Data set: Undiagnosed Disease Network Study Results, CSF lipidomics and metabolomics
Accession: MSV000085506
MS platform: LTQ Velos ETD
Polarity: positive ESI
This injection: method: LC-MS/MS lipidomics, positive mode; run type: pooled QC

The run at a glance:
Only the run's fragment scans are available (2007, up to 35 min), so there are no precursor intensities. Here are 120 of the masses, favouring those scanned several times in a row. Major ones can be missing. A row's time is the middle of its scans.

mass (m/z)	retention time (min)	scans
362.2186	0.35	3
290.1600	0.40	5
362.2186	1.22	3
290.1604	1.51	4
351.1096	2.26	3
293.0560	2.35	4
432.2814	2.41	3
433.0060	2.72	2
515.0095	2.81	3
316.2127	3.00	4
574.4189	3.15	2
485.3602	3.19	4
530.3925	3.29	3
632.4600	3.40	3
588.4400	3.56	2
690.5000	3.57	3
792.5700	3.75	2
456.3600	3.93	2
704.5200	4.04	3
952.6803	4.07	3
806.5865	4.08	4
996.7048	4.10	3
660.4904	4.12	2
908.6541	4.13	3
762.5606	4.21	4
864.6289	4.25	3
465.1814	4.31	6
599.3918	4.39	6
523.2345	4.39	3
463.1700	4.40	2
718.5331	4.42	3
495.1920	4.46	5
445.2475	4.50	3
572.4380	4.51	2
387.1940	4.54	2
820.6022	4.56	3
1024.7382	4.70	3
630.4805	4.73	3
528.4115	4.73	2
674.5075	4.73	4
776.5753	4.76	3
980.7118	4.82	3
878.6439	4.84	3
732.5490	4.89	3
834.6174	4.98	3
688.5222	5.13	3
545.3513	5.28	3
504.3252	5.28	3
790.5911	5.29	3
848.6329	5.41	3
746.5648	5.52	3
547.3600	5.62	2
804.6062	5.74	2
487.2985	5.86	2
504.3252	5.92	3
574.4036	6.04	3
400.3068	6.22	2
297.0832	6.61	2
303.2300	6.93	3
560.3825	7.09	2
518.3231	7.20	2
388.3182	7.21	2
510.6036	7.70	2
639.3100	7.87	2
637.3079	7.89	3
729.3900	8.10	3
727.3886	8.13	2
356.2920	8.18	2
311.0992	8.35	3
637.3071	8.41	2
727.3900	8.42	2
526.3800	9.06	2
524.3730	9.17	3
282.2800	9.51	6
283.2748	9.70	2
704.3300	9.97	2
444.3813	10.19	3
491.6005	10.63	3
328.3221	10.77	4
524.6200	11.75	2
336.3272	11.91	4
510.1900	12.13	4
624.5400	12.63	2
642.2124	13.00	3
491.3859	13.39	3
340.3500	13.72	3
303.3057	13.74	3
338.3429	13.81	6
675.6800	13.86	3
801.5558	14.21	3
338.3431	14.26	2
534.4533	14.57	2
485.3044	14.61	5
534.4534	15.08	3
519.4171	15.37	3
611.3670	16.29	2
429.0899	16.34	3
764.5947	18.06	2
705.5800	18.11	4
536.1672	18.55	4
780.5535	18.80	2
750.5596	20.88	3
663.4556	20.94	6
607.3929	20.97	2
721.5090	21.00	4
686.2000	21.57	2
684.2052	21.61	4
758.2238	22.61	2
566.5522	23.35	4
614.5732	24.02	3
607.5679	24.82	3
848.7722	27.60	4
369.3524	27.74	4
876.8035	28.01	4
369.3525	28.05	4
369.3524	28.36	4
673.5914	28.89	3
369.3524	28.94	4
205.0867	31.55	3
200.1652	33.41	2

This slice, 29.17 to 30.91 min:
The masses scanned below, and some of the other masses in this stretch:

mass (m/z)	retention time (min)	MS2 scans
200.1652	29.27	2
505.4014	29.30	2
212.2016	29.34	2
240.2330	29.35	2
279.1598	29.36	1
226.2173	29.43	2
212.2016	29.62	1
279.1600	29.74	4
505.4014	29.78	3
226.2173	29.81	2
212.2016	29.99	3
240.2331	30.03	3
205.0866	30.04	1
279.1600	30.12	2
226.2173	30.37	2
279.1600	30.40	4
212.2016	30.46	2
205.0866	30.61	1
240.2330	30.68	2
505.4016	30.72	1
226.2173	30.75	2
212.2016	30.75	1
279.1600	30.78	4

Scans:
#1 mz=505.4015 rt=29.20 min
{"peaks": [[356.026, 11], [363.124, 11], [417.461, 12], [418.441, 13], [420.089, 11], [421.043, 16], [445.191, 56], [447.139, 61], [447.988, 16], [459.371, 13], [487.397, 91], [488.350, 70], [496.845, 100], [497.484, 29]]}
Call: Ion formula probably C30H53N2O4+. This scan alone may not settle the call.

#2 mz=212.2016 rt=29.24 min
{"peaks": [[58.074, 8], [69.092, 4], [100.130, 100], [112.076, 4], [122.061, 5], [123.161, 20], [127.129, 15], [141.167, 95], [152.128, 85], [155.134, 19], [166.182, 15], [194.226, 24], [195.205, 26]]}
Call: Ion formula probably C13H26NO+. This scan alone may not settle the call.

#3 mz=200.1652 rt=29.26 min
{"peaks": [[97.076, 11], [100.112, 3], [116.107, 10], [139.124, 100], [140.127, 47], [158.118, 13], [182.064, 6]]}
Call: Ion formula probably C11H22NO2+. This spectrum alone may not be enough to confirm it.

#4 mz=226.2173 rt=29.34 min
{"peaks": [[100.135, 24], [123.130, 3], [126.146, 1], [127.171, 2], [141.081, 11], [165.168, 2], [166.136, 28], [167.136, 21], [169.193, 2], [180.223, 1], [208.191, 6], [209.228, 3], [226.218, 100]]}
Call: Ion formula probably C14H28NO+. This scan alone may not settle the call.

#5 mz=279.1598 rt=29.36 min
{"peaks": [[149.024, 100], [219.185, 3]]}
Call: Ion C16H23O4+, likely [M+H]+ of C16H22O4; structure open. Likely class: Benzene and substituted derivatives.
Peak assignments:
149.024 = C8H5O3+
Ranked candidates for C16H22O4 [M+H]+:
30% Dibutyl phthalate, CCCCOC(=O)c1ccccc1C(=O)OCCCC
7% Diisobutyl phthalate, CC(C)COC(=O)c1ccccc1C(=O)OCC(C)C
7% Octyl hydrogen phthalate, CCCCCCCCOC(=O)c1ccccc1C(=O)O
56% other

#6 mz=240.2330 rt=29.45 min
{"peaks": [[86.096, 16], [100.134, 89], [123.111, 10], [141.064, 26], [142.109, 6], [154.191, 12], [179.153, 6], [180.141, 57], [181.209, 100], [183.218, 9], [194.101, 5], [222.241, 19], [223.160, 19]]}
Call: Low-mass fragments fit 86.096 C5H12N+.

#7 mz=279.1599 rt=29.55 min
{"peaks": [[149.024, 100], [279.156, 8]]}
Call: Ion C16H23O4+, likely [M+H]+ of C16H22O4; structure open. Likely class: Benzene and substituted derivatives.
Peak assignments:
149.024 = C8H5O3+

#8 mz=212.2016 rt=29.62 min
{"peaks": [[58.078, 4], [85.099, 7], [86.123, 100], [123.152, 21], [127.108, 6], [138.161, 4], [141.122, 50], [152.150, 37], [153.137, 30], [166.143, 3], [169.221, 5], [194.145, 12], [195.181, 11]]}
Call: Ion formula probably C13H26NO+. This scan alone may not settle the call.

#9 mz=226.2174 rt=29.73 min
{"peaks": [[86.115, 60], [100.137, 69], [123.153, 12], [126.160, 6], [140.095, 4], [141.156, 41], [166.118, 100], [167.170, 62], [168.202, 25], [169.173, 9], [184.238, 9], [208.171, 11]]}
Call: Ion formula probably C14H28NO+. This scan alone may not settle the call.

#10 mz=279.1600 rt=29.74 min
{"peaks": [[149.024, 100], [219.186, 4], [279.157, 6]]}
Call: Ion C16H23O4+, likely [M+H]+ of C16H22O4; structure open. Likely class: Benzene and substituted derivatives.
Peak assignments:
149.024 = C8H5O3+
279.157 = C16H23O4+ precursor
Ranked candidates for C16H22O4 [M+H]+:
35% Dibutyl phthalate, CCCCOC(=O)c1ccccc1C(=O)OCCCC
7% Diisobutyl phthalate, CC(C)COC(=O)c1ccccc1C(=O)OCC(C)C
6% Octyl hydrogen phthalate, CCCCCCCCOC(=O)c1ccccc1C(=O)O
3% 2-Methyl butyl propyl phthalate, CCCOC(=O)c1ccccc1C(=O)OCC(C)CC
49% other

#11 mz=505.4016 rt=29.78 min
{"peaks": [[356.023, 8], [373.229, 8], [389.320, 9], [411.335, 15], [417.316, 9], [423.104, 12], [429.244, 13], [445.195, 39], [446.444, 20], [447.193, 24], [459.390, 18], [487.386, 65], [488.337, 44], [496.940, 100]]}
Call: Ion formula probably C30H53N2O4+. This scan alone may not settle the call.

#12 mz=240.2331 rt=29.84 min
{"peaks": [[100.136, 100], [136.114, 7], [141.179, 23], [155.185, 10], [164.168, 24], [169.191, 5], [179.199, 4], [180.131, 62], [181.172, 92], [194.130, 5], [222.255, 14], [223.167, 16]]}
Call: Ion formula probably C15H30NO+. This scan alone may not settle the call.

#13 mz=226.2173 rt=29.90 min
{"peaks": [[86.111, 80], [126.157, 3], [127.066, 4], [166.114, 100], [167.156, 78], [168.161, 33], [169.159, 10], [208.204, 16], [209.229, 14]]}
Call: Ion formula probably C14H28NO+. This scan alone may not settle the call.

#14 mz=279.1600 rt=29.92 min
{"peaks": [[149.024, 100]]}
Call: Ion C16H23O4+, likely [M+H]+ of C16H22O4; structure open. Likely class: Benzene and substituted derivatives.
Peak assignments:
149.024 = C8H5O3+
Ranked candidates for C16H22O4 [M+H]+:
30% Dibutyl phthalate, CCCCOC(=O)c1ccccc1C(=O)OCCCC
6% Diisobutyl phthalate, CC(C)COC(=O)c1ccccc1C(=O)OCC(C)C
6% Octyl hydrogen phthalate, CCCCCCCCOC(=O)c1ccccc1C(=O)O
58% other

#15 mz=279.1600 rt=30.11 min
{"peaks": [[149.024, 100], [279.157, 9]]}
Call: Ion C16H23O4+, likely [M+H]+ of C16H22O4; structure open. Likely class: Benzene and substituted derivatives.
Peak assignments:
149.024 = C8H5O3+
279.157 = C16H23O4+ precursor
Ranked candidates for C16H22O4 [M+H]+:
30% Dibutyl phthalate, CCCCOC(=O)c1ccccc1C(=O)OCCCC
7% Diisobutyl phthalate, CC(C)COC(=O)c1ccccc1C(=O)OCC(C)C
6% Octyl hydrogen phthalate, CCCCCCCCOC(=O)c1ccccc1C(=O)O
57% other

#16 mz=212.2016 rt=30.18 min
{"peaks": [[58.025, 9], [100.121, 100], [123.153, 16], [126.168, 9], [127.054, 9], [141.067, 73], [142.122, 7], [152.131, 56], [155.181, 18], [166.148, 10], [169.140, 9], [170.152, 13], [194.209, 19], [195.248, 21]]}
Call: Ion formula probably C13H26NO+. This scan alone may not settle the call.

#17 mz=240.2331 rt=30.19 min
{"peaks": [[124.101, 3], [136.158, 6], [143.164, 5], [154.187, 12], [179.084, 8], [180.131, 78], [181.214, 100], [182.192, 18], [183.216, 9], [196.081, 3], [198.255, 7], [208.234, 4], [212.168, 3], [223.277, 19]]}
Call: Ion formula probably C15H30NO+. This scan alone may not settle the call.

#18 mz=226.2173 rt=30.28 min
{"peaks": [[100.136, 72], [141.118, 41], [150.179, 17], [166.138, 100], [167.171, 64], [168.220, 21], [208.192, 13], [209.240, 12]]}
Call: Ion formula probably C14H28NO+. This scan alone may not settle the call.

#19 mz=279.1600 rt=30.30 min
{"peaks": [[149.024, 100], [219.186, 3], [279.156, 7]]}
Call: Ion C16H23O4+, likely [M+H]+ of C16H22O4; structure open. Likely class: Benzene and substituted derivatives.
Peak assignments:
149.024 = C8H5O3+
Ranked candidates for C16H22O4 [M+H]+:
35% Dibutyl phthalate, CCCCOC(=O)c1ccccc1C(=O)OCCCC
8% Diisobutyl phthalate, CC(C)COC(=O)c1ccccc1C(=O)OCC(C)C
6% Octyl hydrogen phthalate, CCCCCCCCOC(=O)c1ccccc1C(=O)O
51% other

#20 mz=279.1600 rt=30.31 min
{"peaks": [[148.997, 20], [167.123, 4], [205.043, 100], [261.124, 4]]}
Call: Composition C16H23O4+; not identified further. This scan alone may not settle the call. Much of the strong signal is not assigned to this ion.

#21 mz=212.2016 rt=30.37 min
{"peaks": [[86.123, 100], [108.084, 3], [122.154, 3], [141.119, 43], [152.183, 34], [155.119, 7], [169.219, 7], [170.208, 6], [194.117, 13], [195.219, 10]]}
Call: Ion formula probably C13H26NO+. This scan alone may not settle the call.

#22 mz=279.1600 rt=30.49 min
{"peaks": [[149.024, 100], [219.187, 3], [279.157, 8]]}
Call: Ion C16H23O4+, likely [M+H]+ of C16H22O4; structure open.
Peak assignments:
149.024 = C8H5O3+

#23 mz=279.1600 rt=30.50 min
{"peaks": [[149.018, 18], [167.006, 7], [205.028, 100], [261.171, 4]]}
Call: Composition C16H23O4+; not identified further. This scan alone may not settle the call. Much of the strong signal is not assigned to this ion.

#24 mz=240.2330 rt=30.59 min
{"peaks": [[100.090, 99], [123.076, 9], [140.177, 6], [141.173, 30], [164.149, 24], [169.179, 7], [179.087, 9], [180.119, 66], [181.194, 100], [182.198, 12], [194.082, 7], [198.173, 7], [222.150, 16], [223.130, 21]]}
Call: Ion formula probably C15H30NO+. This scan alone may not settle the call.

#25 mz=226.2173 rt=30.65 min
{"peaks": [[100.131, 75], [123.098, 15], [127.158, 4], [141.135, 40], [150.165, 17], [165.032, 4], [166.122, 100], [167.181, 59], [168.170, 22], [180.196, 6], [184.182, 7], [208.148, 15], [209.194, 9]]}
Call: Ion formula probably C14H28NO+. This scan alone may not settle the call.

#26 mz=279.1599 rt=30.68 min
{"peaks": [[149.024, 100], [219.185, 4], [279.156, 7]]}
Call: Ion C16H23O4+, likely [M+H]+ of C16H22O4; structure open. Likely class: Benzene and substituted derivatives.
Peak assignments:
149.024 = C8H5O3+
Ranked candidates for C16H22O4 [M+H]+:
22% Diisobutyl phthalate, CC(C)COC(=O)c1ccccc1C(=O)OCC(C)C
7% Dibutyl phthalate, CCCCOC(=O)c1ccccc1C(=O)OCCCC
6% Octyl hydrogen phthalate, CCCCCCCCOC(=O)c1ccccc1C(=O)O
65% other

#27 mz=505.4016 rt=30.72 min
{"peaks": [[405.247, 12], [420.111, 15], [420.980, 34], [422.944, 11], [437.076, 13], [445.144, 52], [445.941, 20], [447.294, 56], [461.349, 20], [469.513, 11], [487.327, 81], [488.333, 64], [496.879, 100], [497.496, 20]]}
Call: Ion formula probably C30H53N2O4+. This scan alone may not settle the call.

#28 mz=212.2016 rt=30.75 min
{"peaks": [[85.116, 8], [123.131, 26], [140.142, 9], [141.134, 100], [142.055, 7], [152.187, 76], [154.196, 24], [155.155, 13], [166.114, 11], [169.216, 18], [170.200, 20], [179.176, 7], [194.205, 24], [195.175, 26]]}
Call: Precursor loses NH3 to 195.175. Low-mass fragments fit 155.155 C9H19N2+.

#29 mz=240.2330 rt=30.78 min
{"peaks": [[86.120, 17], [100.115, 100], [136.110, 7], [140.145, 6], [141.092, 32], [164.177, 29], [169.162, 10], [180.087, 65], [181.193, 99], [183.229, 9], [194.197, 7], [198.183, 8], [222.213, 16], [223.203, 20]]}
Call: Ion formula probably C15H30NO+. This scan alone may not settle the call.

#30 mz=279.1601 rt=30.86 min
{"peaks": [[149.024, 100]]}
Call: Ion C16H23O4+, likely [M+H]+ of C16H22O4; structure open. Likely class: Benzene and substituted derivatives.
Peak assignments:
149.024 = C8H5O3+
Ranked candidates for C16H22O4 [M+H]+:
35% Dibutyl phthalate, CCCCOC(=O)c1ccccc1C(=O)OCCCC
8% Diisobutyl phthalate, CC(C)COC(=O)c1ccccc1C(=O)OCC(C)C
6% Octyl hydrogen phthalate, CCCCCCCCOC(=O)c1ccccc1C(=O)O
51% other

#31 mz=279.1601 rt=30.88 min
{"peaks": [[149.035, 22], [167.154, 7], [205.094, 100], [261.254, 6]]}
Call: Composition C16H23O4+; not identified further. This scan alone may not settle the call. Much of the strong signal is not assigned to this ion.

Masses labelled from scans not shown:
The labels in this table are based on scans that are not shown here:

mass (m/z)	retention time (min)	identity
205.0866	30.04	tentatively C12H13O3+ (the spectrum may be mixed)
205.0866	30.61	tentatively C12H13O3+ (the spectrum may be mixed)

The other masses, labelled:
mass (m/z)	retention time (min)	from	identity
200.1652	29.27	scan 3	tentatively C11H22NO2+
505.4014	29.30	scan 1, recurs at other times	tentatively C30H53N2O4+ (perhaps background, or a peak's tail)
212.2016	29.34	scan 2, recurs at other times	tentatively C13H26NO+ (perhaps background, or a peak's tail)
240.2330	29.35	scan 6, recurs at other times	unknown (perhaps background, or a peak's tail)
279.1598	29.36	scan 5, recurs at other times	probably C16H22O4 [M+H]+ (perhaps background, or a peak's tail)
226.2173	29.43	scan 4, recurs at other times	tentatively C14H28NO+ (perhaps background, or a peak's tail)
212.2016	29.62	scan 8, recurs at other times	tentatively C13H26NO+ (perhaps background, or a peak's tail)
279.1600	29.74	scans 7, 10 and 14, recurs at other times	probably C16H22O4 [M+H]+ (perhaps background, or a peak's tail)
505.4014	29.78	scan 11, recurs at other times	tentatively C30H53N2O4+ (perhaps background, or a peak's tail)
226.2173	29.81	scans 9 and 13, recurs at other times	tentatively C14H28NO+ (perhaps background, or a peak's tail)
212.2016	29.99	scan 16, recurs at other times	tentatively C13H26NO+ (perhaps background, or a peak's tail)
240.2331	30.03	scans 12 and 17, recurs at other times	tentatively C15H30NO+ (perhaps background, or a peak's tail)
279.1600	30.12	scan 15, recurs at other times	probably C16H22O4 [M+H]+ (perhaps background, or a peak's tail)
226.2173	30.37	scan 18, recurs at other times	tentatively C14H28NO+ (perhaps background, or a peak's tail)
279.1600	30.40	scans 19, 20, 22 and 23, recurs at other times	probably C16H22O4 [M+H]+ (perhaps background, or a peak's tail)
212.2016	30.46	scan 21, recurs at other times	tentatively C13H26NO+ (perhaps background, or a peak's tail)
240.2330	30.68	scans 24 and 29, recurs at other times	tentatively C15H30NO+ (perhaps background, or a peak's tail)
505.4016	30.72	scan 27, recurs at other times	tentatively C30H53N2O4+ (perhaps background, or a peak's tail)
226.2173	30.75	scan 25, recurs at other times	tentatively C14H28NO+ (perhaps background, or a peak's tail)
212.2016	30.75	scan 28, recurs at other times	unknown (perhaps background, or a peak's tail)
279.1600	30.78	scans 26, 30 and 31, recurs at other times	probably C16H22O4 [M+H]+ (perhaps background, or a peak's tail)